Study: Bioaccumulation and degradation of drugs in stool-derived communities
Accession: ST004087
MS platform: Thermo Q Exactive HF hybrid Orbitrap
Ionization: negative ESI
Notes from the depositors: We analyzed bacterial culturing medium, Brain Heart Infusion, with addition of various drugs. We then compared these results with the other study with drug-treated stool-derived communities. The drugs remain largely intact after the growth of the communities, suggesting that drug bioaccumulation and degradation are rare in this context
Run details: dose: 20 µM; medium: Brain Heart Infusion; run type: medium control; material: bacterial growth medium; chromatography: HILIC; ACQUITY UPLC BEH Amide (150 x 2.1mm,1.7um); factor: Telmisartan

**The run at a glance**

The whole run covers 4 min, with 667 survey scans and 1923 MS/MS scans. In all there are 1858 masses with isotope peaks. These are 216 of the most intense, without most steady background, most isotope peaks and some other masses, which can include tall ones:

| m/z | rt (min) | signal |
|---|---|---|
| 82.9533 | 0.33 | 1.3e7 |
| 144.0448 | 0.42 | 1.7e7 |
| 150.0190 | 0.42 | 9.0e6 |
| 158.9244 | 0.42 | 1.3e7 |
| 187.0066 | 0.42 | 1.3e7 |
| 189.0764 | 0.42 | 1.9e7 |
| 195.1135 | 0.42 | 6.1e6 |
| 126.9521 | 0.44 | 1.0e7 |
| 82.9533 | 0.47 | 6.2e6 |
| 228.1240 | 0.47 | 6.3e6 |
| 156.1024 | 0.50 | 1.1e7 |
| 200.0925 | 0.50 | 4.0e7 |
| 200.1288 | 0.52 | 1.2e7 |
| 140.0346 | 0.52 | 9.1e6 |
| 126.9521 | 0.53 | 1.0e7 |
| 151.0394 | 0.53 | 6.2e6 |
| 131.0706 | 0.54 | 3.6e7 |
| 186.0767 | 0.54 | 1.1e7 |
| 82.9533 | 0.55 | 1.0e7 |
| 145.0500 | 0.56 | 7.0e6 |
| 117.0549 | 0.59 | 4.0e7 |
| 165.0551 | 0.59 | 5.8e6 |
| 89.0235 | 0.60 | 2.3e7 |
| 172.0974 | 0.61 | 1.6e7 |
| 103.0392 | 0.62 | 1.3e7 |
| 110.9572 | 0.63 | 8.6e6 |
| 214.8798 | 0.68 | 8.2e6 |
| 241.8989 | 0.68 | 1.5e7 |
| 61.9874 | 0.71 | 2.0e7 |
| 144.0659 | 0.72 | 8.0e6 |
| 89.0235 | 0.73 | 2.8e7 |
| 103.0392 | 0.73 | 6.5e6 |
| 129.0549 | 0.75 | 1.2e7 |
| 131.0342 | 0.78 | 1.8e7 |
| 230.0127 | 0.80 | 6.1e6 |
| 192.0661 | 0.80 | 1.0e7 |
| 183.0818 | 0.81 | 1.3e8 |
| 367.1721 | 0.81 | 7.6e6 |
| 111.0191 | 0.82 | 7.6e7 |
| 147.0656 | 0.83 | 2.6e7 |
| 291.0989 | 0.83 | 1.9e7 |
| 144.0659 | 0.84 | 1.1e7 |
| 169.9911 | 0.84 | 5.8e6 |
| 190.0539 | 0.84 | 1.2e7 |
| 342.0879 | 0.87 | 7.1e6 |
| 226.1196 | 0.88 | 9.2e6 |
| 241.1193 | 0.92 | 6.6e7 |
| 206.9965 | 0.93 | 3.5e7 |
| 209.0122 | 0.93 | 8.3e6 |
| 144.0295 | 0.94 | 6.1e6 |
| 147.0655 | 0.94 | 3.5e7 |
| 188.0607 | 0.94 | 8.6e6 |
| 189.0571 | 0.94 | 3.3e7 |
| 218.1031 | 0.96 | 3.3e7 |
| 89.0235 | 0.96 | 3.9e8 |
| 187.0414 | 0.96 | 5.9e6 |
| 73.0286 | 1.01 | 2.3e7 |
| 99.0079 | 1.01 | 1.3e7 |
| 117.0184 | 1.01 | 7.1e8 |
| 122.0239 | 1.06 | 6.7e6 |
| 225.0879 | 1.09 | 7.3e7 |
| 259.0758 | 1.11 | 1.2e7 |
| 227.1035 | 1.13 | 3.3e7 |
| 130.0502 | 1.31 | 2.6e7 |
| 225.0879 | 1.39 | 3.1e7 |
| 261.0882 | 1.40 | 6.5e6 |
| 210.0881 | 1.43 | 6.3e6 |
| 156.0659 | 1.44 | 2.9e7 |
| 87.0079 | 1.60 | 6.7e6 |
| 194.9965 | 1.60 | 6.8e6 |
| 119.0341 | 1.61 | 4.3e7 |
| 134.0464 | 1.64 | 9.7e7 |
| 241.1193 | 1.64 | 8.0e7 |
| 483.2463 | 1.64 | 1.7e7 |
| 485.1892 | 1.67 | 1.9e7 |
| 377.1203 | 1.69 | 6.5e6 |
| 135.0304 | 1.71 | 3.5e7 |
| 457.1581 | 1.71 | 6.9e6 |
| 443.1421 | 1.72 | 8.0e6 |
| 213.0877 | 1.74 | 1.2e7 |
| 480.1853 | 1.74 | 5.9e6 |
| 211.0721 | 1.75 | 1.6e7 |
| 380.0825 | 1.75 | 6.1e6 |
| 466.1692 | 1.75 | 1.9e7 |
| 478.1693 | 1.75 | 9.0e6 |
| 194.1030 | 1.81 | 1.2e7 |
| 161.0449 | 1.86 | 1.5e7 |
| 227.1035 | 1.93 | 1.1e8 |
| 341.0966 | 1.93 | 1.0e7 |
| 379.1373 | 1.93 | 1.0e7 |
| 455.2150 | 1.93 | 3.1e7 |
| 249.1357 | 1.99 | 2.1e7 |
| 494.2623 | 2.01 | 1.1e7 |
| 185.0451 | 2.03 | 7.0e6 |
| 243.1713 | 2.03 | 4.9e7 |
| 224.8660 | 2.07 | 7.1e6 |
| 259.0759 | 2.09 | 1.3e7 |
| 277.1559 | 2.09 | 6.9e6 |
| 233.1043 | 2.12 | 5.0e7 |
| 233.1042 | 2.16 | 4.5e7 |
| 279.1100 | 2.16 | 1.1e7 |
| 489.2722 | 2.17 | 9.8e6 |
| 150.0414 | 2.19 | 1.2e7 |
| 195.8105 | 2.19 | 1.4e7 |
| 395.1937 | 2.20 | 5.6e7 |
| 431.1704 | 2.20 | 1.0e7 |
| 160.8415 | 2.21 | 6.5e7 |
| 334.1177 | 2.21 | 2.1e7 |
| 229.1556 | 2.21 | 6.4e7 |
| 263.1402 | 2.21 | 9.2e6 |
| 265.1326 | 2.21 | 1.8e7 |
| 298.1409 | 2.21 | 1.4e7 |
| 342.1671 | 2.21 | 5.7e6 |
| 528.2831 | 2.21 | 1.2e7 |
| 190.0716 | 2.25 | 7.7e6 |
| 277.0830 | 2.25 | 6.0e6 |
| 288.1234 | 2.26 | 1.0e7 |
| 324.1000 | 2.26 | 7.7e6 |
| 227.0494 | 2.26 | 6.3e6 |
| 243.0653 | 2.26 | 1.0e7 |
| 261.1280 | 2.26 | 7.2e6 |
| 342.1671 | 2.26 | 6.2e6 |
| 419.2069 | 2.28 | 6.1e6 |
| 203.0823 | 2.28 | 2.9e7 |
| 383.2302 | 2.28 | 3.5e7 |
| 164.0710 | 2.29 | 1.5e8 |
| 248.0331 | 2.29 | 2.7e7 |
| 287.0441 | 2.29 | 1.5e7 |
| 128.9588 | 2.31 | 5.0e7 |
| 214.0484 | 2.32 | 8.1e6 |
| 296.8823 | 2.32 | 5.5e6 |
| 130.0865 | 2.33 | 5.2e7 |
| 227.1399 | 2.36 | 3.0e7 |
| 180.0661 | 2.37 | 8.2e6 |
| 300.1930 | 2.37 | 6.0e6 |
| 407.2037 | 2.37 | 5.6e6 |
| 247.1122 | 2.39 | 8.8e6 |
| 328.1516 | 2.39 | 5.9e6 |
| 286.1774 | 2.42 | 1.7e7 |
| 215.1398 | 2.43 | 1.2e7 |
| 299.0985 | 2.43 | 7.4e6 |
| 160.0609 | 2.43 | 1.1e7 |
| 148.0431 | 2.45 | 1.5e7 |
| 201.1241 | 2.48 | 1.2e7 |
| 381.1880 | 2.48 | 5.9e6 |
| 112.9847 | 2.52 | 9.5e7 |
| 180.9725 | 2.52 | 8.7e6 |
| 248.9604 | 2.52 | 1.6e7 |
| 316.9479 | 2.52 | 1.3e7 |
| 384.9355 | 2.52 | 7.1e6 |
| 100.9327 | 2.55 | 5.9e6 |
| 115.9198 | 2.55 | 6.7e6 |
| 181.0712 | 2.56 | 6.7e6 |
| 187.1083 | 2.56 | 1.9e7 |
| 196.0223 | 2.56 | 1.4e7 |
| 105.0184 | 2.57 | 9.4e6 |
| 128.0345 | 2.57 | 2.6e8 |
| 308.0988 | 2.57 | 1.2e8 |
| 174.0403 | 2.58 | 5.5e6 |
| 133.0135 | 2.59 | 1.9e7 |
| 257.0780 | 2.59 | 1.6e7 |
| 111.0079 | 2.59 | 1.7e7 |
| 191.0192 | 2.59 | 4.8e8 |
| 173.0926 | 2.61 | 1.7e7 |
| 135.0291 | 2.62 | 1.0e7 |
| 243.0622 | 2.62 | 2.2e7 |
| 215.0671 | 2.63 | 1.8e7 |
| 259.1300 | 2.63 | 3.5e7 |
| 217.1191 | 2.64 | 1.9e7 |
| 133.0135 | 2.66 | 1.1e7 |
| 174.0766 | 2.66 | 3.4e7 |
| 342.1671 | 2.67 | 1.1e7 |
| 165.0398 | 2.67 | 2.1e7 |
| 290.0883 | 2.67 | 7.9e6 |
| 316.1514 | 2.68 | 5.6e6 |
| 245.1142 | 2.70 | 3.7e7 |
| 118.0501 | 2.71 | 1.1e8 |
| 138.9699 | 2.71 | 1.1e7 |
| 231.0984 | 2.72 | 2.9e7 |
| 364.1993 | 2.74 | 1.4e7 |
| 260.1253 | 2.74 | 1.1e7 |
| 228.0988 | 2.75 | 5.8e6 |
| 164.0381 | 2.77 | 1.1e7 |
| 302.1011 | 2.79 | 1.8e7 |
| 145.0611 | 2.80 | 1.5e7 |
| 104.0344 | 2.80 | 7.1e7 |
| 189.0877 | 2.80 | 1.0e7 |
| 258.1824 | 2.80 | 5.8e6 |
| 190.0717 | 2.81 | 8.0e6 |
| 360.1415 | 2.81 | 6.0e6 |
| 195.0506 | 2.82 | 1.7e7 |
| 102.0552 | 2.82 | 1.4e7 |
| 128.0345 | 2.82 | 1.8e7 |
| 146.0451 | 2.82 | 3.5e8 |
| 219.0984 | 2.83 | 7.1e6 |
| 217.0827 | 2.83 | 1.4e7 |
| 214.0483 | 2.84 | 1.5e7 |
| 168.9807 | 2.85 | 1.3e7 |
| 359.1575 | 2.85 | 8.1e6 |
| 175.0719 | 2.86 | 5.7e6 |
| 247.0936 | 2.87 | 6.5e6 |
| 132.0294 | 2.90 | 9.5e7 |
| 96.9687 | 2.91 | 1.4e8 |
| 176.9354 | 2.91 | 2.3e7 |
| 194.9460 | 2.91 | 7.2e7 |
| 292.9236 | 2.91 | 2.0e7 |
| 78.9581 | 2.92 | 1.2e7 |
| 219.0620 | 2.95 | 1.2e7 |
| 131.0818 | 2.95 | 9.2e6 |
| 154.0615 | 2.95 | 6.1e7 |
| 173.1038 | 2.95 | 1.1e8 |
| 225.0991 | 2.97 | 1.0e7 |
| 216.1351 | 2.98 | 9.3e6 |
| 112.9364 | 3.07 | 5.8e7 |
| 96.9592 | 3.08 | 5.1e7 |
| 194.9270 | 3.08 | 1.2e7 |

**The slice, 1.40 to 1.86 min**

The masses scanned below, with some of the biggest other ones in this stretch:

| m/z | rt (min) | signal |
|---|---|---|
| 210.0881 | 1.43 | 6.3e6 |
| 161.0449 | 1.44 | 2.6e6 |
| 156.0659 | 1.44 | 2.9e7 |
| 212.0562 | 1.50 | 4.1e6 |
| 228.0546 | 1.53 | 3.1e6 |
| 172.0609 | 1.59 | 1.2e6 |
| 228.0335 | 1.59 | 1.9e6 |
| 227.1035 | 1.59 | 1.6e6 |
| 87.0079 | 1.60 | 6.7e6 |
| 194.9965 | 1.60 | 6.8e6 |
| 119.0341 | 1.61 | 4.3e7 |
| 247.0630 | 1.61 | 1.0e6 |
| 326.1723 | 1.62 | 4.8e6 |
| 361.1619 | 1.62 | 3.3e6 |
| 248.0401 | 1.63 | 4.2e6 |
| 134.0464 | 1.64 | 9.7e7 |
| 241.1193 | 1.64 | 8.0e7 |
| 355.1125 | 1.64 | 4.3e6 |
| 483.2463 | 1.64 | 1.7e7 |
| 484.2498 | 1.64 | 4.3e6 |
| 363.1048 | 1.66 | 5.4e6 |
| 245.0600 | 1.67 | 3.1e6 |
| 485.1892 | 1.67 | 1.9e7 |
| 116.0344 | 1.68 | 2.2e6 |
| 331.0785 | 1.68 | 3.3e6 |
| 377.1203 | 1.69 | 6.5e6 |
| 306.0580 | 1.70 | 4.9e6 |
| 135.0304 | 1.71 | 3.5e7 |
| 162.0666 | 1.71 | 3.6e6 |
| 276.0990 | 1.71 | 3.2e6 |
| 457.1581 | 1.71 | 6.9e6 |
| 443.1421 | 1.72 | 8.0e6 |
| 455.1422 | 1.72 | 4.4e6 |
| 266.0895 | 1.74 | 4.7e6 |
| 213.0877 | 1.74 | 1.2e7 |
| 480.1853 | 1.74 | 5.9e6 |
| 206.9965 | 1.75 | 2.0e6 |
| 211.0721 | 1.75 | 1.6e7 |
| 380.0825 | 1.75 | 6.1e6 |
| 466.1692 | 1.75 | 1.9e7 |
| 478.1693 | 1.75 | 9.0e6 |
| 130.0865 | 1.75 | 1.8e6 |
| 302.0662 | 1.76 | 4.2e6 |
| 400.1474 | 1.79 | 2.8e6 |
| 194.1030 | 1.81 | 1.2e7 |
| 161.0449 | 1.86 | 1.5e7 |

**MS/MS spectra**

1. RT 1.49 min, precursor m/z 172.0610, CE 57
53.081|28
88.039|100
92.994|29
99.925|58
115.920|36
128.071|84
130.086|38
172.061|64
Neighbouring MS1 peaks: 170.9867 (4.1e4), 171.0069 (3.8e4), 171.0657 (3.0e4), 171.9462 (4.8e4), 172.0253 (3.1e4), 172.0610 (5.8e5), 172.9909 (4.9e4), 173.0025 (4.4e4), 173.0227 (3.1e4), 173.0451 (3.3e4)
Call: C7H10NO4-; most likely C7H11NO4 as [M-H]-. No structure assigned.

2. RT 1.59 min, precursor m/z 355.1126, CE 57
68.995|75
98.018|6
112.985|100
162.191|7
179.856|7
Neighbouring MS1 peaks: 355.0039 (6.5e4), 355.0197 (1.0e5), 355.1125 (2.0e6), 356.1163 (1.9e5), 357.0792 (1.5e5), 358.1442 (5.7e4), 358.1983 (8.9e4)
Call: C13H18F3N2O6-; most likely C11H18N2O4 as [M+CF3COO]-. No structure assigned. This ion alone may not settle the call.
Peaks: 68.995: CF3-; 112.985: C2F3O2-

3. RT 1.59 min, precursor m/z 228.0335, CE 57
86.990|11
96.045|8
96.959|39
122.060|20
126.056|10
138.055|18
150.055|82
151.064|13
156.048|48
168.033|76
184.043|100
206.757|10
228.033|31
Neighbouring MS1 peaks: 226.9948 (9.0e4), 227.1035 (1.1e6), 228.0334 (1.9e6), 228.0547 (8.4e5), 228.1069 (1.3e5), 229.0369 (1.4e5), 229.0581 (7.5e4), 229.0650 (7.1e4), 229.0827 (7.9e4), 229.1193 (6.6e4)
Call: C9H10NO4S-; most likely C9H11NO4S as [M-H]-. No structure assigned.
Peaks: 86.990: C3H3OS- loss of C6H7NO3; 96.045: C5H6NO- loss of C4H4O3S; 96.959: HO4S- loss of C9H9N; 122.060: C7H8NO- loss of C2H2O3S; 126.056: C6H8NO2- loss of C3H2O2S; 138.055: C7H8NO2- loss of C2H2O2S; 150.055: C8H8NO2- loss of CH2O2S; 156.048: C7H10NOS- loss of C2O3; 184.043: C8H10NO2S- loss of CO2; 228.033: precursor

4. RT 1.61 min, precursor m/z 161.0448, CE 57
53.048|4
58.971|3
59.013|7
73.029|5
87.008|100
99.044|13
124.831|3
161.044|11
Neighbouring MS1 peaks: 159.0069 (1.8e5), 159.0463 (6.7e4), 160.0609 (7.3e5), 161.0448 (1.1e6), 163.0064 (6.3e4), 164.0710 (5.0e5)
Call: The ion is C6H9O5-.
Peaks: 59.013: C2H3O2- loss of C4H6O3; 73.029: C3H5O2- loss of C3H4O3; 87.008: C3H3O3- loss of C3H6O2; 99.044: C5H7O2- loss of CH2O3; 161.044: precursor

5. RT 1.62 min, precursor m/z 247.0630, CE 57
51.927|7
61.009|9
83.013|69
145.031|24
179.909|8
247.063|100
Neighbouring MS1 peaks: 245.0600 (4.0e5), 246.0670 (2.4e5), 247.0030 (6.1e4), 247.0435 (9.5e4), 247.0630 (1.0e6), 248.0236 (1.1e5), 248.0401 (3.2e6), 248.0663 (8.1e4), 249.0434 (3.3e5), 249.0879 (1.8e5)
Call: Tentative formulas, best first: C10H15O5S-, score 0.29.

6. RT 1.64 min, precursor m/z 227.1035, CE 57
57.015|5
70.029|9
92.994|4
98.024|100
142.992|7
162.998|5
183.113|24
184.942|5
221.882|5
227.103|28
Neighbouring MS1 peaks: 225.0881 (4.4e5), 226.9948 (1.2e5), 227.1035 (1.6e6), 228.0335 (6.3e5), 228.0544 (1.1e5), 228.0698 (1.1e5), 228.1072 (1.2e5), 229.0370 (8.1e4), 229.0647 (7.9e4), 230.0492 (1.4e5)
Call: The ion is C10H15N2O4-.
Peaks: 70.029: C3H4NO- loss of C7H11NO3; 98.024: C4H4NO2- loss of C6H11NO2; 183.113: C9H15N2O2- loss of CO2; 227.103: precursor

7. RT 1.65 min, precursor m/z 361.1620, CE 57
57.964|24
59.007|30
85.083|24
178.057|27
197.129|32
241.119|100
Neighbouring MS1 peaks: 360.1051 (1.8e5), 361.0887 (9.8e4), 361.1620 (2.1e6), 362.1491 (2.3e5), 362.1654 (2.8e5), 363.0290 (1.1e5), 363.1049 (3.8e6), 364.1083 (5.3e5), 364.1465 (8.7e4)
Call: Tentative formulas, best first: C15H25N2O8-, score 0.08.

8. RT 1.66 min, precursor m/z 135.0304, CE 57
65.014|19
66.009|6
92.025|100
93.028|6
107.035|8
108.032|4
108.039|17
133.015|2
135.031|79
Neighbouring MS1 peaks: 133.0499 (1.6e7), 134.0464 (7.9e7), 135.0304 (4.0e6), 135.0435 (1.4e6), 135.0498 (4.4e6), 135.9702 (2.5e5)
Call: The ion is C5H3N4O-.
Peaks: 65.014: C3HN2- loss of C2H2N2O; 92.025: C4H2N3- loss of HNCO; 107.035: C4H3N4- loss of CO; 135.031: precursor

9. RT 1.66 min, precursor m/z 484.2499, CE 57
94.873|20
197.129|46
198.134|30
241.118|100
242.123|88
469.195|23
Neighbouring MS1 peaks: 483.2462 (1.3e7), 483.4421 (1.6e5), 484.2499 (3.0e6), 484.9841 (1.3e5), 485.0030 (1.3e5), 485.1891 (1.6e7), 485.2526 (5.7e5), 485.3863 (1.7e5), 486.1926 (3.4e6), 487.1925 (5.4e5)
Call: Tentative composition C22H35N4O8-. What was isolated is the M+1 isotope of that ion.

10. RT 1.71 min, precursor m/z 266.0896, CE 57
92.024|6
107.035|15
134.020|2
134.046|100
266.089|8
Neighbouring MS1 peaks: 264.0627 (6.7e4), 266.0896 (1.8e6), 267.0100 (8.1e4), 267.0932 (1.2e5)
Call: Likely Adenosine, Nc1ncnc2c1ncn2C1OC(CO)C(O)C1O (C10H13N5O4, [M-H]-).
Chance of each structure for C10H13N5O4 [M-H]-: Adenosine, Nc1ncnc2c1ncn2C1OC(CO)C(O)C1O, p=78%; none of these, p=22%
Peaks: 92.024: C4H2N3- loss of C6H10N2O4; 134.046: C5H4N5- deprotonated adenine; 266.089: precursor

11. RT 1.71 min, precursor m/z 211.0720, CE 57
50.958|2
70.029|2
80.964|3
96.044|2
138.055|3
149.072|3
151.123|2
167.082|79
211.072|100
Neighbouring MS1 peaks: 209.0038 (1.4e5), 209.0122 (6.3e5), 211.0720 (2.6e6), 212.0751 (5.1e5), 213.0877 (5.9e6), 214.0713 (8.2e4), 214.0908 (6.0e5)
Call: The ion is C9H11N2O4-.
Peaks: 167.082: C8H11N2O2- loss of CO2; 211.072: precursor

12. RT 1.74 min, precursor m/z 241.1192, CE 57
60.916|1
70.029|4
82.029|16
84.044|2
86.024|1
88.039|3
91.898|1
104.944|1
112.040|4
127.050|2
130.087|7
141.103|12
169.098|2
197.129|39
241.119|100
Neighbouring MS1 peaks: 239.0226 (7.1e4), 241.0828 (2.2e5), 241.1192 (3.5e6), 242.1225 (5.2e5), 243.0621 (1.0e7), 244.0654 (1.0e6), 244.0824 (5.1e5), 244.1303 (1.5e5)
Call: Appears at about the same time as scan 2, and the two masses fit one molecule, C11H18N2O4, as [M+CF3COO]- there and [M-H]- here. So this ion is probably C11H17N2O4-.
Chance of each structure for C11H18N2O4 [M-H]-: Pyroglutamylleucine, CC(C)CC(NC(=O)C1CCC(=O)N1)C(=O)O, p=41%; PyroglutamylIsoleucine, CCC(C)C(NC(=O)C1CCC(=O)N1)C(=O)O, p=28%; 2-[(5-oxopyrrolidine-2-carbonyl)amino]hexanoic acid, CCCCC(NC(=O)C1CCC(=O)N1)C(=O)O, p=5%; none of these, p=26%
Peaks: 70.029: C3H4NO- loss of C8H13NO3; 82.029: C4H4NO- loss of C7H13NO3; 84.044: C4H6NO- loss of C7H11NO3; 88.039: C3H6NO2- loss of C8H11NO2; 112.040: C5H6NO2- loss of C6H11NO2; 127.050: C5H7N2O2- loss of C6H10O2; 130.087: C6H12NO2- loss of C5H5NO2; 141.103: C7H13N2O- loss of C4H4O3; 169.098: C8H13N2O2- loss of C3H4O2; 197.129: C10H17N2O2- loss of CO2; 241.119: precursor

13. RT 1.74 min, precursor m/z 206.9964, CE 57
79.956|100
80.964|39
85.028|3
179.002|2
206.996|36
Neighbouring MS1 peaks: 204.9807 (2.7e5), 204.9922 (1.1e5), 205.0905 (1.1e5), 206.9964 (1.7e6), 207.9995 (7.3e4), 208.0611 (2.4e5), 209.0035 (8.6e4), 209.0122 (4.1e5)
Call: C6H7O6S-; most likely C6H8O6S as [M-H]-. No structure assigned.
Chance of each structure for C6H8O6S [M-H]-: furaneol sulfate, CC1=C(OS(=O)(=O)O)C(=O)C(C)O1, p=10%; 4.5-Dimethyl-3-hydroxy-2,5-dihydrofuran-2-one sulfate, CC1=C(OS(=O)(=O)O)C(=O)OC1C, p=8%; none of these, p=82%
Peaks: 80.964: HO3S- loss of C6H6O3; 206.996: precursor

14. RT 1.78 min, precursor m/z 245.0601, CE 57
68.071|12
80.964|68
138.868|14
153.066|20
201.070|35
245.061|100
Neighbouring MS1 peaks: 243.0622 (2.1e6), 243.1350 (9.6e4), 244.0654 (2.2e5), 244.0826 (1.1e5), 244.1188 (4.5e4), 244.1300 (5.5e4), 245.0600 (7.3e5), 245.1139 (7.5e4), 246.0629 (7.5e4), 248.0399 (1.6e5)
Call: Mass differences fit CO2 to 201.070. Tentative formulas, best first: C9H13N2O4S-, score 0.74. If right, neutral C9H14N2O4S, [M-H]-. Assuming C9H13N2O4S-: peaks explained: 201.070 C8H13N2O2S-, 153.066 C7H9N2O2-, 80.964 HO3S-.

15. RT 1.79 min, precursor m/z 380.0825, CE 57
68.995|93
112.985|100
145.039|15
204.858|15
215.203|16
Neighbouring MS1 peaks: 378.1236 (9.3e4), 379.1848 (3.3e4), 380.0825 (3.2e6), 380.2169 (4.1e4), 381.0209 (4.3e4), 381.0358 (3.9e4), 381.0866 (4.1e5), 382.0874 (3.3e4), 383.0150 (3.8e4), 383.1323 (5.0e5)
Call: Comes out with scan 10, and together they fit one molecule, C10H13N5O4, as [M-H]- there and [M+CF3COO]- here. Likely Adenosine, Nc1ncnc2c1ncn2C1OC(CO)C(O)C1O (C10H13N5O4, [M+CF3COO]-). This ion alone may not settle the call.
Peaks: 68.995: CF3-; 112.985: C2F3O2-; 145.039: C8H5N2O-

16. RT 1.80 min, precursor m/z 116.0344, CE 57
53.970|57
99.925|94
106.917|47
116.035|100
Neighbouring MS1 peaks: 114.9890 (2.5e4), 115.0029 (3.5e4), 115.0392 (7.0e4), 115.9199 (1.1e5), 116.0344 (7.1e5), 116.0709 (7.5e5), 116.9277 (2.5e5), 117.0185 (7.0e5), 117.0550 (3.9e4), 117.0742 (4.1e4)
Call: Tentative composition C4H6NO3-. The spectrum may be mixed.

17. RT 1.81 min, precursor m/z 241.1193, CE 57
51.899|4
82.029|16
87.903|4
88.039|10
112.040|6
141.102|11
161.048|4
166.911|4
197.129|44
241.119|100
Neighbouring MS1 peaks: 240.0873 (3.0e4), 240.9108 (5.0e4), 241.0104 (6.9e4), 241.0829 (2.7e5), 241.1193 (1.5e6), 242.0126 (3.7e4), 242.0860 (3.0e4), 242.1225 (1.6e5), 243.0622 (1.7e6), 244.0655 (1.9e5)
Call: This mass peaks at the same time as that of scan 2, and together they fit one molecule, C11H18N2O4, as [M+CF3COO]- there and [M-H]- here. The ion is then C11H17N2O4-.
Chance of each structure for C11H18N2O4 [M-H]-: Pyroglutamylleucine, CC(C)CC(NC(=O)C1CCC(=O)N1)C(=O)O, p=28%; PyroglutamylIsoleucine, CCC(C)C(NC(=O)C1CCC(=O)N1)C(=O)O, p=10%; none of these, p=62%
Peaks: 82.029: C4H4NO- loss of C7H13NO3; 88.039: C3H6NO2- loss of C8H11NO2; 112.040: C5H6NO2- loss of C6H11NO2; 141.102: C7H13N2O- loss of C4H4O3; 197.129: C10H17N2O2- loss of CO2; 241.119: precursor

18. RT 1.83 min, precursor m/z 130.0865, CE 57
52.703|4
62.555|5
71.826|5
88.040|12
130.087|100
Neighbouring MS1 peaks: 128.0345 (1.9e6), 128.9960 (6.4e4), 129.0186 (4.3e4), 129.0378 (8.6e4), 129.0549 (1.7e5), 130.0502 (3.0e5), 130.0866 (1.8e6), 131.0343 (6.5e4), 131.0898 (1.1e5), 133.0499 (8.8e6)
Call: Tentative composition C6H12NO2-. A better scan would help confirm this.

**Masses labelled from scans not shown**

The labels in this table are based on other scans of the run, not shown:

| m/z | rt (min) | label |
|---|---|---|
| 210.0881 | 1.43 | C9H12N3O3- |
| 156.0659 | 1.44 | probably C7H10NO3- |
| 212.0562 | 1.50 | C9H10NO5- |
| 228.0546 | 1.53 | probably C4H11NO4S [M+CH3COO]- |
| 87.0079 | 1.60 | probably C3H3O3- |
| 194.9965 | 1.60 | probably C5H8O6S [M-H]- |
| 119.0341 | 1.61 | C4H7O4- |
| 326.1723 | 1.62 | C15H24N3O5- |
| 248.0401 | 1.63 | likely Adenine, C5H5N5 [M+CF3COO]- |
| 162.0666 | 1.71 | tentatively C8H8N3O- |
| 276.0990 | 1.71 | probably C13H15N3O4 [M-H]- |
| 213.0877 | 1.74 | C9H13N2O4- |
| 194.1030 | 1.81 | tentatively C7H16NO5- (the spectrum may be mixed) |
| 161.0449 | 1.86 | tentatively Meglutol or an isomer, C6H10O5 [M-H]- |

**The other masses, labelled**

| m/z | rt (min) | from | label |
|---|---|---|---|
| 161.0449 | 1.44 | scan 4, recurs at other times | C6H9O5- (perhaps background, or a peak's tail) |
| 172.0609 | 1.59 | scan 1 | probably C7H11NO4 [M-H]- |
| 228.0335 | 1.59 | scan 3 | probably C9H11NO4S [M-H]- |
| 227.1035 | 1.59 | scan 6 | C10H15N2O4- |
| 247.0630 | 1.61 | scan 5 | unknown |
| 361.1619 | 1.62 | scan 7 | unknown |
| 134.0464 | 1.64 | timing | probably [M-H]- of the molecule that gives 248.0401 (likely Adenine) |
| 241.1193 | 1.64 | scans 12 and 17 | probably C11H18N2O4 [M-H]- |
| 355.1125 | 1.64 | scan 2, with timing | probably [M+CF3COO]- of the molecule that gives 241.1193 (C11H18N2O4) |
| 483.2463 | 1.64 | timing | probably [2M-H]- of the molecule that gives 241.1193 (C11H18N2O4) |
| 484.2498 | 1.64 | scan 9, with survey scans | probably an isotope peak of 483.2463 |
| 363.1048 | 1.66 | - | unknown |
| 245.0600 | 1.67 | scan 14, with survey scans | probably an isotope peak of 243.0621 |
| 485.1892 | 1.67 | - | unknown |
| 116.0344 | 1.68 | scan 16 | tentatively C4H6NO3- (the spectrum may be mixed) |
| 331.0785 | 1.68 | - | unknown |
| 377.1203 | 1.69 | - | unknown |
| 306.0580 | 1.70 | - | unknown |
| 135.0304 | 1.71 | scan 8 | C5H3N4O- |
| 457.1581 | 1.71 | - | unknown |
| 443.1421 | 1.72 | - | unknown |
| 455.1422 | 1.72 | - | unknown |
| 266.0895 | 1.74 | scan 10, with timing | probably [M-H]- of the molecule that gives 380.0825 (likely Adenosine) |
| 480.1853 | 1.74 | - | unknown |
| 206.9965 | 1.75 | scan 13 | probably C6H8O6S [M-H]- |
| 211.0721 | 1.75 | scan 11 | C9H11N2O4- |
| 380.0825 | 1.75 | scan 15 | likely Adenosine, C10H13N5O4 [M+CF3COO]- |
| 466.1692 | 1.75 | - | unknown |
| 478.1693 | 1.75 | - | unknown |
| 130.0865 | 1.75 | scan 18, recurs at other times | tentatively C6H12NO2- (perhaps background, or a peak's tail) |
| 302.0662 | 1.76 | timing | probably [M+Cl]- of the molecule that gives 380.0825 (likely Adenosine) |
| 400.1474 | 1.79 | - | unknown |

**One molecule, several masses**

- At 1.63 min, 2 masses probably come from one molecule, likely Adenine (C5H5N5): 248.0401 [M+CF3COO]- and 134.0464 [M-H]-.
- At 1.64 min, 3 masses probably come from one molecule, C11H18N2O4: 241.1193 [M-H]-, 355.1125 [M+CF3COO]- and 483.2463 [2M-H]-.
- At 1.75 min, 3 masses probably come from one molecule, likely Adenosine (C10H13N5O4): 380.0825 [M+CF3COO]-, 266.0895 [M-H]- and 302.0662 [M+Cl]-.